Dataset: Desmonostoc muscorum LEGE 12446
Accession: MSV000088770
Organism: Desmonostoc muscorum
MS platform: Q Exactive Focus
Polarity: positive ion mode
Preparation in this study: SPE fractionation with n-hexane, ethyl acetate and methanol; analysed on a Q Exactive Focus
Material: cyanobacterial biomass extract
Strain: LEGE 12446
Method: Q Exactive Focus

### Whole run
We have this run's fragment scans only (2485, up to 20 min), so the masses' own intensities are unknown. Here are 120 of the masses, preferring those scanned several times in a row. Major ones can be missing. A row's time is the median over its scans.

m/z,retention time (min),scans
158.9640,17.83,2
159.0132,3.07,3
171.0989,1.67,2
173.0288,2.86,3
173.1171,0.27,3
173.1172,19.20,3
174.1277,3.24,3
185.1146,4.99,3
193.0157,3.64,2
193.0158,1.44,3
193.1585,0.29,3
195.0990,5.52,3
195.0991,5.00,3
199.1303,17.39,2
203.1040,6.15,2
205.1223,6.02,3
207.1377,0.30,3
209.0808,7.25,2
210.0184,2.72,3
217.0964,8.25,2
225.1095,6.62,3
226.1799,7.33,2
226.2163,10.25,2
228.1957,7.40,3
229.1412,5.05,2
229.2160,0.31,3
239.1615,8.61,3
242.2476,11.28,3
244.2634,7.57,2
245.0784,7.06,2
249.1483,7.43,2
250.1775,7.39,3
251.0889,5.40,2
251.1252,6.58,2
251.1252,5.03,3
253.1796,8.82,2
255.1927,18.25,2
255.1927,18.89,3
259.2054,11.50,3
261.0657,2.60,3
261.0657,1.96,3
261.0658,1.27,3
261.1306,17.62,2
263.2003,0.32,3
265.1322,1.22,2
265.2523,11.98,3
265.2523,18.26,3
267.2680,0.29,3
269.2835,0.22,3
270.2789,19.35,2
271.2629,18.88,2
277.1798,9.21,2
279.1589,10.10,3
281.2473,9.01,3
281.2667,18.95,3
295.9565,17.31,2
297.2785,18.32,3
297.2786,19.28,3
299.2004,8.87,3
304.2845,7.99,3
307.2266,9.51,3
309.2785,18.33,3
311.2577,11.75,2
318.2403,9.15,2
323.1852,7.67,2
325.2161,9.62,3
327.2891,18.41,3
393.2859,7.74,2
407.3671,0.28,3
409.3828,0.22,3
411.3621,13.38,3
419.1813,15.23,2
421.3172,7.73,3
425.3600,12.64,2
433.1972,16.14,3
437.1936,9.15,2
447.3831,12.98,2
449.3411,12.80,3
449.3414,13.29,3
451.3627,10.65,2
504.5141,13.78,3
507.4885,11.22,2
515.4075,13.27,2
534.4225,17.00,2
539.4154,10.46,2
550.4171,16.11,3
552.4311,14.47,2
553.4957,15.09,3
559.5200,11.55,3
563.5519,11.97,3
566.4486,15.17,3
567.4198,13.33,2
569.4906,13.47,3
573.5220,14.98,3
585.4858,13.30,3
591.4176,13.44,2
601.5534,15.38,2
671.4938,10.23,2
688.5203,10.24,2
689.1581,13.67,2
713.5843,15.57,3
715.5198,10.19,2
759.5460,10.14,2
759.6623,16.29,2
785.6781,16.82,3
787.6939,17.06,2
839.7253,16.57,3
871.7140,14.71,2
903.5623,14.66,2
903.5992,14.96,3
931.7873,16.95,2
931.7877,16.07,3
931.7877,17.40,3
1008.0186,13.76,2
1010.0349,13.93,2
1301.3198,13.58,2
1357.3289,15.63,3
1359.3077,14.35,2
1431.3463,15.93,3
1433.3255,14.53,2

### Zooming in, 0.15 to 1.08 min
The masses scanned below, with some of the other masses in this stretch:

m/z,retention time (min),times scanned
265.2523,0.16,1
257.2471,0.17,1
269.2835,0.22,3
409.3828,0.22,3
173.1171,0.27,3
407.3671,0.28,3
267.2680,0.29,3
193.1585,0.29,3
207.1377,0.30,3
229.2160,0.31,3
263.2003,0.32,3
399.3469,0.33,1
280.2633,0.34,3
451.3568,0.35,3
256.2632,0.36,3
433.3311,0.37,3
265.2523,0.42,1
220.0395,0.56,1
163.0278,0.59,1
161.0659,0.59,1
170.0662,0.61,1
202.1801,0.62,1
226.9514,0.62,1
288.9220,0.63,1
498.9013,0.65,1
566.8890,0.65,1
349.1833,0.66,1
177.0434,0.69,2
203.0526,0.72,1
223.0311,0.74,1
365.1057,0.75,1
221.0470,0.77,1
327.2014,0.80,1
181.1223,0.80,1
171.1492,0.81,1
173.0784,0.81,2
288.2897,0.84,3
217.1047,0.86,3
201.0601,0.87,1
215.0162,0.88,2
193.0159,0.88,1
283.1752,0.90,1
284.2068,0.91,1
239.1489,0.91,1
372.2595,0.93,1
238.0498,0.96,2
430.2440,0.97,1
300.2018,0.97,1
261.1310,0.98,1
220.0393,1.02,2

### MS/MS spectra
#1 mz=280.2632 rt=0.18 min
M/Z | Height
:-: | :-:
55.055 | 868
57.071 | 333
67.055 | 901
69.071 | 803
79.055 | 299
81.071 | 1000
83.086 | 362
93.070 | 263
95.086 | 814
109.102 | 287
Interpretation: The ion is C18H34NO+. Confidence 1.00. Class: Fatty Acyls.
Annotated peaks: m/z 55.055 C4H7+; m/z 57.071 C4H9+; m/z 67.055 C5H7+; m/z 69.071 C5H9+; m/z 79.055 C6H7+; m/z 81.071 C6H9+; m/z 83.086 C6H11+; m/z 93.070 C7H9+; m/z 95.086 C7H11+; m/z 109.102 C8H13+

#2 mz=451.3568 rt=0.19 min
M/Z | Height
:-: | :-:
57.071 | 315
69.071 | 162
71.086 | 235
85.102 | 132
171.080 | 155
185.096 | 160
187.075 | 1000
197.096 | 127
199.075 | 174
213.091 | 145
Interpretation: Low-mass fragments fit 85.102 C6H13+, 71.086 C5H11+, 69.071 C5H9+.

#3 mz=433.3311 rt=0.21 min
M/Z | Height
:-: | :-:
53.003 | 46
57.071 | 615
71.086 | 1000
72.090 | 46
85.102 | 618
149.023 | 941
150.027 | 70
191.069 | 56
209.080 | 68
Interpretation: C27H45O4+; most likely C27H44O4 as [M+H]+. No structure assigned. Confidence 0.91. Class: Benzene and substituted derivatives.
Candidates for C27H44O4 [M+H]+, with the chance of each: CC(C)CCCCCCCOC(=O)c1ccccc1C(=O)OCCCCCCC(C)C 0.14; 2-O-decyl 1-O-nonyl benzene-1,2-dicarboxylate, CCCCCCCCCCOC(=O)c1ccccc1C(=O)OCCCCCCCCC 0.09; none of these 0.77
Annotated peaks: m/z 53.003 C3HO+; m/z 57.071 C4H9+; m/z 71.086 C5H11+; m/z 85.102 C6H13+; m/z 149.023 C8H5O3+

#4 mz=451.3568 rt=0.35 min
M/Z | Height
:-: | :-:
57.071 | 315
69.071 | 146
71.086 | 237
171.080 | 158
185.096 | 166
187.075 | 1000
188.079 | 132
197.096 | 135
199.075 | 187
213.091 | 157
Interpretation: Low-mass fragments fit 71.086 C5H11+, 69.071 C5H9+.

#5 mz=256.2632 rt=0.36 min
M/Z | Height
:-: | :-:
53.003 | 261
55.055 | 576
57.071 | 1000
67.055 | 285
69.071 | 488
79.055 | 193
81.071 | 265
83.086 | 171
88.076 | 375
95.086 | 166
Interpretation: C16H34NO+; most likely C16H33NO as [M+H]+. No structure assigned. Confidence 0.71.
Candidates for C16H33NO [M+H]+, with the chance of each: Palmitamide, CCCCCCCCCCCCCCCC(N)=O 0.22; none of these 0.78
Annotated peaks: m/z 55.055 C4H7+; m/z 57.071 C4H9+; m/z 67.055 C5H7+; m/z 69.071 C5H9+; m/z 79.055 C6H7+; m/z 81.071 C6H9+; m/z 83.086 C6H11+; m/z 88.076 C4H10NO+; m/z 95.086 C7H11+

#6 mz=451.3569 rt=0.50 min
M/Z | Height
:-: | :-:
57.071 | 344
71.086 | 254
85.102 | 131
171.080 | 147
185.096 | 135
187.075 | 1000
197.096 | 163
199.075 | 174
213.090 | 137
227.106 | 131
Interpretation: Low-mass fragments fit 85.102 C6H13+, 71.086 C5H11+.

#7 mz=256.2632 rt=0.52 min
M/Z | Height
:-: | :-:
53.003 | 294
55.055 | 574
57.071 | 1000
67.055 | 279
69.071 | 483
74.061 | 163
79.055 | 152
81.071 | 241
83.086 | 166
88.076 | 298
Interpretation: C16H34NO+; most likely C16H33NO as [M+H]+. No structure assigned. Confidence 0.72.
Candidates for C16H33NO [M+H]+, with the chance of each: Palmitamide, CCCCCCCCCCCCCCCC(N)=O 0.22; none of these 0.78
Annotated peaks: m/z 55.055 C4H7+; m/z 57.071 C4H9+; m/z 67.055 C5H7+; m/z 69.071 C5H9+; m/z 74.061 C3H8NO+; m/z 79.055 C6H7+; m/z 81.071 C6H9+; m/z 83.086 C6H11+; m/z 88.076 C4H10NO+

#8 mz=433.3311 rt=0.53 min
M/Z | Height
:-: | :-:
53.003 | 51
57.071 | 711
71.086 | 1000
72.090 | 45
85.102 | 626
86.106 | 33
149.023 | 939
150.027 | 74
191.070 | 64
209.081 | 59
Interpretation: C27H45O4+; most likely C27H44O4 as [M+H]+. No structure assigned. Confidence 0.91.
Candidates for C27H44O4 [M+H]+, with the chance of each: CC(C)CCCCCCCOC(=O)c1ccccc1C(=O)OCCCCCCC(C)C 0.14; 2-O-decyl 1-O-nonyl benzene-1,2-dicarboxylate, CCCCCCCCCCOC(=O)c1ccccc1C(=O)OCCCCCCCCC 0.09; none of these 0.77
Annotated peaks: m/z 53.003 C3HO+; m/z 57.071 C4H9+; m/z 71.086 C5H11+; m/z 85.102 C6H13+; m/z 149.023 C8H5O3+; m/z 209.081 C11H13O4+

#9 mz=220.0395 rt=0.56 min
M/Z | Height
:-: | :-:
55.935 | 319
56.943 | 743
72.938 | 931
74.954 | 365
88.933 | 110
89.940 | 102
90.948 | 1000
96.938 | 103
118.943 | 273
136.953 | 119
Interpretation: Likely inorganic or metal-containing ion. Confidence 0.80.

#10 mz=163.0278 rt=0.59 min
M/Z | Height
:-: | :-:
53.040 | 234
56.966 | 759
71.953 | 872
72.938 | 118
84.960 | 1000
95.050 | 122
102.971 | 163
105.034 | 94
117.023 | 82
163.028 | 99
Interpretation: Reads as calcium adduct ion (CaC5H10NONa+). Confidence 0.61.

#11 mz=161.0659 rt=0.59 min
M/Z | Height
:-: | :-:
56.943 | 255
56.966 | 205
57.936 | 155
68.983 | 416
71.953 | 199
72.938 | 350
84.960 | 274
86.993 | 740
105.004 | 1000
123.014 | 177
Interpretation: Mass differences fit C4H8 to 105.004.

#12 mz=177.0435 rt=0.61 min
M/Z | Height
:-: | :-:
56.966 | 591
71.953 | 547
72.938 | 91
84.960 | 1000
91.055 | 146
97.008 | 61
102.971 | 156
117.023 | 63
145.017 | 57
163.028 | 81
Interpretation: Reads as calcium adduct ion (CaC6H12NONa+). Confidence 0.78.

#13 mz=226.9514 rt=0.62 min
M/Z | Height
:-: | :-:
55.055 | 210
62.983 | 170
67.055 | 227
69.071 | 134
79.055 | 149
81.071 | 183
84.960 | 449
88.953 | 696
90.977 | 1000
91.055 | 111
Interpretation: Not annotated.

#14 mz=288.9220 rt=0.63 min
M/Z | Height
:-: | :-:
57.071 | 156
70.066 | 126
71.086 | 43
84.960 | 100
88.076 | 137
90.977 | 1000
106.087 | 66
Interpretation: Likely inorganic or metal-containing ion. Confidence 0.80.

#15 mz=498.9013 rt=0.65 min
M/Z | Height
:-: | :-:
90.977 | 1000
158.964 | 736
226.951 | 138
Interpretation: Likely salt cluster ion. Confidence 0.96.

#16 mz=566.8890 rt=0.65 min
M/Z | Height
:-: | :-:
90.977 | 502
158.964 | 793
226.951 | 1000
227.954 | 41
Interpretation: Likely salt cluster ion. Confidence 0.80.

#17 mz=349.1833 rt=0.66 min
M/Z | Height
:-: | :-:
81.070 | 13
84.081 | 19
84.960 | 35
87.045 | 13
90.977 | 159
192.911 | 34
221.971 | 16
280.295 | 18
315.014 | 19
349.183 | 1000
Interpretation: Low-mass fragments fit 84.081 C5H10N+, 81.070 C6H9+.

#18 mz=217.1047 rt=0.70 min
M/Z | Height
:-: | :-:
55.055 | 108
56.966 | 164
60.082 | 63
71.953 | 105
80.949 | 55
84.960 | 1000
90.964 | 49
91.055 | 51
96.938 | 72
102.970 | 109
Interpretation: Tentative composition C8H18NaO5+. The call may need more than this one scan. Much of the strong signal is not assigned to this ion.

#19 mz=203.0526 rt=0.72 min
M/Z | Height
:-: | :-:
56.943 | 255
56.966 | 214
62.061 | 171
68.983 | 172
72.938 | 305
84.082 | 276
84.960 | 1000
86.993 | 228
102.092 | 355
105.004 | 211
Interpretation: Not annotated.

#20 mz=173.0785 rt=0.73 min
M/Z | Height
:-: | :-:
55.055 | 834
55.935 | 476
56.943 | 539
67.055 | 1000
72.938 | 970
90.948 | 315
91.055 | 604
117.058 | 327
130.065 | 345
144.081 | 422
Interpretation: Tentative composition C6H14NaO4+. Much of the strong signal is not assigned to this ion.

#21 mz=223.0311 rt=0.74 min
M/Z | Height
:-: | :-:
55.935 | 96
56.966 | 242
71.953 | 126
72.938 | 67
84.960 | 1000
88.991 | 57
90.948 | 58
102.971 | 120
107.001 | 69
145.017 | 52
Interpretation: Likely inorganic or metal-containing ion. Confidence 0.80.

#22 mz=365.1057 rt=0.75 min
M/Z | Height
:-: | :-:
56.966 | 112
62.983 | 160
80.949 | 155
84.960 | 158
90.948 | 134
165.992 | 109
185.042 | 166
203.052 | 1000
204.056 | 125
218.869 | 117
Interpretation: Tentative composition C12H22NaO11+.

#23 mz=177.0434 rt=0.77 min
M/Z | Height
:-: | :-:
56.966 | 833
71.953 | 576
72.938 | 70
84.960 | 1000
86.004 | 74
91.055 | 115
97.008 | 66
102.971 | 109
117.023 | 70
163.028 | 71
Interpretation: Reads as calcium adduct ion (CaC6H12NONa+). Confidence 0.78.

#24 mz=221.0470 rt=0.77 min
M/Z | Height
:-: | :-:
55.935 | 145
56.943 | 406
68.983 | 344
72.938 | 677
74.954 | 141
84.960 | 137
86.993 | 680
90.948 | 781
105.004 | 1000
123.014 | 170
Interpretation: Likely inorganic or metal-containing ion. Confidence 0.80.

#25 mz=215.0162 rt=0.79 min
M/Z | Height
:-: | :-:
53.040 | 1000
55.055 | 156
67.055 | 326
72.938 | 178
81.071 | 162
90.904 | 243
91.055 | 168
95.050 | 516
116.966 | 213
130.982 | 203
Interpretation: Not annotated.

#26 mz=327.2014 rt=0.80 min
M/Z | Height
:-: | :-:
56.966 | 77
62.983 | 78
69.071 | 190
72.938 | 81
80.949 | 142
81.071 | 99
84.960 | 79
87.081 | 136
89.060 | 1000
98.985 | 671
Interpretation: heptaethylene glycol, OCCOCCOCCOCCOCCOCCOCCO; C14H30O8, [M+H]+. No standard was run. Confidence 0.96.
Candidates for C14H30O8 [M+H]+, with the chance of each: heptaethylene glycol, OCCOCCOCCOCCOCCOCCOCCO 0.96; none of these 0.04
Annotated peaks: m/z 69.071 C5H9+; m/z 81.071 C6H9+; m/z 87.081 C5H11O+; m/z 89.060 C4H9O2+ (*CCOCCO)

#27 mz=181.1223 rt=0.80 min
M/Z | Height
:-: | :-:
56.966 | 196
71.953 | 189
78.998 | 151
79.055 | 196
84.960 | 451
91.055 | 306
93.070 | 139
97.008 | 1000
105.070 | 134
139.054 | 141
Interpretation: Tentative composition C11H17O2+. The call may need more than this one scan. Much of the strong signal is not assigned to this ion.

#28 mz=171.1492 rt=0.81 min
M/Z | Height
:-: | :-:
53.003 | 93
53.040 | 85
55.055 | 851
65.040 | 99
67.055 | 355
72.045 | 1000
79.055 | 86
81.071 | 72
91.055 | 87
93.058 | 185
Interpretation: C9H19N2O+; most likely C9H18N2O as [M+H]+. No structure assigned. Confidence 0.92.
Annotated peaks: m/z 53.003 C3HO+; m/z 53.040 C4H5+; m/z 55.055 C4H7+; m/z 65.040 C5H5+; m/z 67.055 C5H7+; m/z 72.045 C3H6NO+ (loss of C6H13N); m/z 79.055 C6H7+; m/z 81.071 C6H9+ (loss of C3H10N2O); m/z 91.055 C7H7+; m/z 93.058 C6H7N+•

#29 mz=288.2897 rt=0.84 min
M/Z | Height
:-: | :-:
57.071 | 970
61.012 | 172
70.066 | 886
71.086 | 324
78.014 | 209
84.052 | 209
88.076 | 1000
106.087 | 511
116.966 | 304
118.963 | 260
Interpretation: The ion is C17H38NO2+. Confidence 0.99.
Candidates for C17H34O2 [M+NH4]+, with the chance of each: Methyl hexadecanoate, CCCCCCCCCCCCCCCC(=O)OC 0.10; FA 17:0, CCCCCCCCCCCCCCCCC(=O)O 0.06; none of these 0.84
Annotated peaks: m/z 57.071 C4H9+; m/z 70.066 C4H8N+; m/z 71.086 C5H11+; m/z 88.076 C4H10NO+; m/z 106.087 C4H12NO2+

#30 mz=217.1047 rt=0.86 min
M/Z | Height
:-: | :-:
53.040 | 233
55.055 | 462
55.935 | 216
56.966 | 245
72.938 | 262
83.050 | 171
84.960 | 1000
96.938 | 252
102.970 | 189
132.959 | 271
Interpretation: Not annotated.

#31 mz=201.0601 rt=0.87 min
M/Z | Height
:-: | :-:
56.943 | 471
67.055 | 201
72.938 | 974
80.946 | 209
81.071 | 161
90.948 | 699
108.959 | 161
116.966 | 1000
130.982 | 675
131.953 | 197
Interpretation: Low-mass fragments fit 81.071 C6H9+, 67.055 C5H7+.

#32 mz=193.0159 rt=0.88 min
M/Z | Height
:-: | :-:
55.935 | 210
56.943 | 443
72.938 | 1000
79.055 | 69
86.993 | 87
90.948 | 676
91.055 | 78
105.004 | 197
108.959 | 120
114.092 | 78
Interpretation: Likely inorganic or metal-containing ion. Confidence 0.80.

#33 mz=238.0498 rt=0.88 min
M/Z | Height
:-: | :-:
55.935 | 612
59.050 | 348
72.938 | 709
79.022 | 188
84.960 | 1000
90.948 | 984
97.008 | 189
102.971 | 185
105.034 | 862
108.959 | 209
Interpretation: Likely inorganic or metal-containing ion. Confidence 0.80.

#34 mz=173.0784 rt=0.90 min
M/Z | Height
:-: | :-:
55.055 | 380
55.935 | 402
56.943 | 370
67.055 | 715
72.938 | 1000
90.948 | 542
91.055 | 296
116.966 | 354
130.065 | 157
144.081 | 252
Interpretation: C6H14NaO4+; most likely C6H14O4 as [M+Na]+. No structure assigned. Much of the strong signal is not assigned to this ion.

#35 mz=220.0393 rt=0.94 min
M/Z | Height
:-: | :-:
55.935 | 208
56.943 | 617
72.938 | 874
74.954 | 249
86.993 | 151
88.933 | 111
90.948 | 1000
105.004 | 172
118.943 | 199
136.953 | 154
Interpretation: Likely inorganic or metal-containing ion. Confidence 0.80.

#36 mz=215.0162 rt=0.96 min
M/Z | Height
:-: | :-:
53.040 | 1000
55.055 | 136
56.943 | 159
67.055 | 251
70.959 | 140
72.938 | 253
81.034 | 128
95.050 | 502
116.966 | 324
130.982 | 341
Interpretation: Unassigned.

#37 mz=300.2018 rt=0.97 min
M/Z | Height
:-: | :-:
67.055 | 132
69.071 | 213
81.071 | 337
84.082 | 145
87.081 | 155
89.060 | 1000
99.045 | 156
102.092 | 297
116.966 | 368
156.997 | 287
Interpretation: Tentative composition C12H30NO7+. The call may need more than this one scan. Confidence 0.77.
Annotated peaks: m/z 67.055 C5H7+; m/z 69.071 C5H9+; m/z 81.071 C6H9+; m/z 87.081 C5H11O+; m/z 89.060 C4H9O2+; m/z 99.045 C5H7O2+

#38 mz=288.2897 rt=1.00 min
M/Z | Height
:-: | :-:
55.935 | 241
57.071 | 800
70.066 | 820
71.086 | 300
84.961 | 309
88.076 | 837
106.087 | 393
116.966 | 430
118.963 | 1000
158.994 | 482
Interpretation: The ion is C17H38NO2+. Much of the strong signal is not assigned to this ion.

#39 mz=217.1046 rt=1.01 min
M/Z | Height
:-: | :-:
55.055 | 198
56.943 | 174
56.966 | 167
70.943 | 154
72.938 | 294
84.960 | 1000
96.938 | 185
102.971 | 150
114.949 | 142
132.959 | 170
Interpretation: Unknown.

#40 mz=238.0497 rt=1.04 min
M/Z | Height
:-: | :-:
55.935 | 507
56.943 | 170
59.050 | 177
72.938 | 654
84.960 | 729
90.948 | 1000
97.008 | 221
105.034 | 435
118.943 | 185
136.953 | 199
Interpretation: Likely inorganic or metal-containing ion. Confidence 0.80.

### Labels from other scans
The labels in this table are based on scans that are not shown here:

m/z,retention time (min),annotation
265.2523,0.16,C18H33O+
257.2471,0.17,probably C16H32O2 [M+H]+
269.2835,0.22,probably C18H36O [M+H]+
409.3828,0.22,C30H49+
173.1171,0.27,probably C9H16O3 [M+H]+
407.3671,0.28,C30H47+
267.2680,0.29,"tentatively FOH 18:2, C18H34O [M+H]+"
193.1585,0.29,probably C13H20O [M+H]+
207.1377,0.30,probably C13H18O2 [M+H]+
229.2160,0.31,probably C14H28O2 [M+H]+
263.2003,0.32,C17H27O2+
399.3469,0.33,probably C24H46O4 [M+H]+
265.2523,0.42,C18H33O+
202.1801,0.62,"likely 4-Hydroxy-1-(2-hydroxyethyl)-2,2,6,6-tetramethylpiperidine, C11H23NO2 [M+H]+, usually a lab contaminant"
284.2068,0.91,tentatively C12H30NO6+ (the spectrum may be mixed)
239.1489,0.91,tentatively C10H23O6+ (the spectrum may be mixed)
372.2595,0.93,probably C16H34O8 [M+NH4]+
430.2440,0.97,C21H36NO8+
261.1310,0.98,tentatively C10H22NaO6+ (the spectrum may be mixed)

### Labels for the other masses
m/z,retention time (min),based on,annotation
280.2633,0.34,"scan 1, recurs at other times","C18H34NO+ (perhaps background, or a peak's tail)"
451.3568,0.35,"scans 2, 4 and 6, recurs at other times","unknown (perhaps background, or a peak's tail)"
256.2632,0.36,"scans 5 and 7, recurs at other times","probably C16H33NO [M+H]+ (perhaps background, or a peak's tail)"
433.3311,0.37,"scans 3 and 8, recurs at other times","probably C27H44O4 [M+H]+ (perhaps background, or a peak's tail)"
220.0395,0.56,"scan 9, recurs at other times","probably an inorganic or metal-containing ion (perhaps background, or a peak's tail)"
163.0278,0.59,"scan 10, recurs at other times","probably a calcium adduct ion (perhaps background, or a peak's tail)"
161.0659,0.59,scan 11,unknown
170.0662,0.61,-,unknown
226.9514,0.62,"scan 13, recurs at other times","unknown (perhaps background, or a peak's tail)"
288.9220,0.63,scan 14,probably an inorganic or metal-containing ion
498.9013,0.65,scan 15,probably a salt cluster ion
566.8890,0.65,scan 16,probably a salt cluster ion
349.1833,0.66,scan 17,unknown
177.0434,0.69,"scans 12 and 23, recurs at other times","probably a calcium adduct ion (perhaps background, or a peak's tail)"
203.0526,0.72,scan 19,unknown
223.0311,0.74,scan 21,probably an inorganic or metal-containing ion
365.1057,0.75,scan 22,tentatively C12H22NaO11+
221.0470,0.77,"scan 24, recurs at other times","probably an inorganic or metal-containing ion (perhaps background, or a peak's tail)"
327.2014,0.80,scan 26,"heptaethylene glycol, C14H30O8 [M+H]+, usually a lab contaminant"
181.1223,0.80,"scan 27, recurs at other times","tentatively C11H17O2+ (the spectrum may be mixed) (perhaps background, or a peak's tail)"
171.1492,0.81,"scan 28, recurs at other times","probably C9H18N2O [M+H]+ (perhaps background, or a peak's tail)"
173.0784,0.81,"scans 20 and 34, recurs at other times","probably C6H14O4 [M+Na]+ (the spectrum may be mixed) (perhaps background, or a peak's tail)"
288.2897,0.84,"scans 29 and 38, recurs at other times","C17H38NO2+ (perhaps background, or a peak's tail)"
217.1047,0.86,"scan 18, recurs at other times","tentatively C8H18NaO5+ (the spectrum may be mixed) (perhaps background, or a peak's tail)"
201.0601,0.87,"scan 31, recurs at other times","unknown (perhaps background, or a peak's tail)"
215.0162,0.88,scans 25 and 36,unknown
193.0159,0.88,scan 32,probably an inorganic or metal-containing ion
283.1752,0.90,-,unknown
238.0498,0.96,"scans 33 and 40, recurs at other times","probably an inorganic or metal-containing ion (perhaps background, or a peak's tail)"
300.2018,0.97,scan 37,tentatively C12H30NO7+
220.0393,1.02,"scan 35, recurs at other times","probably an inorganic or metal-containing ion (perhaps background, or a peak's tail)"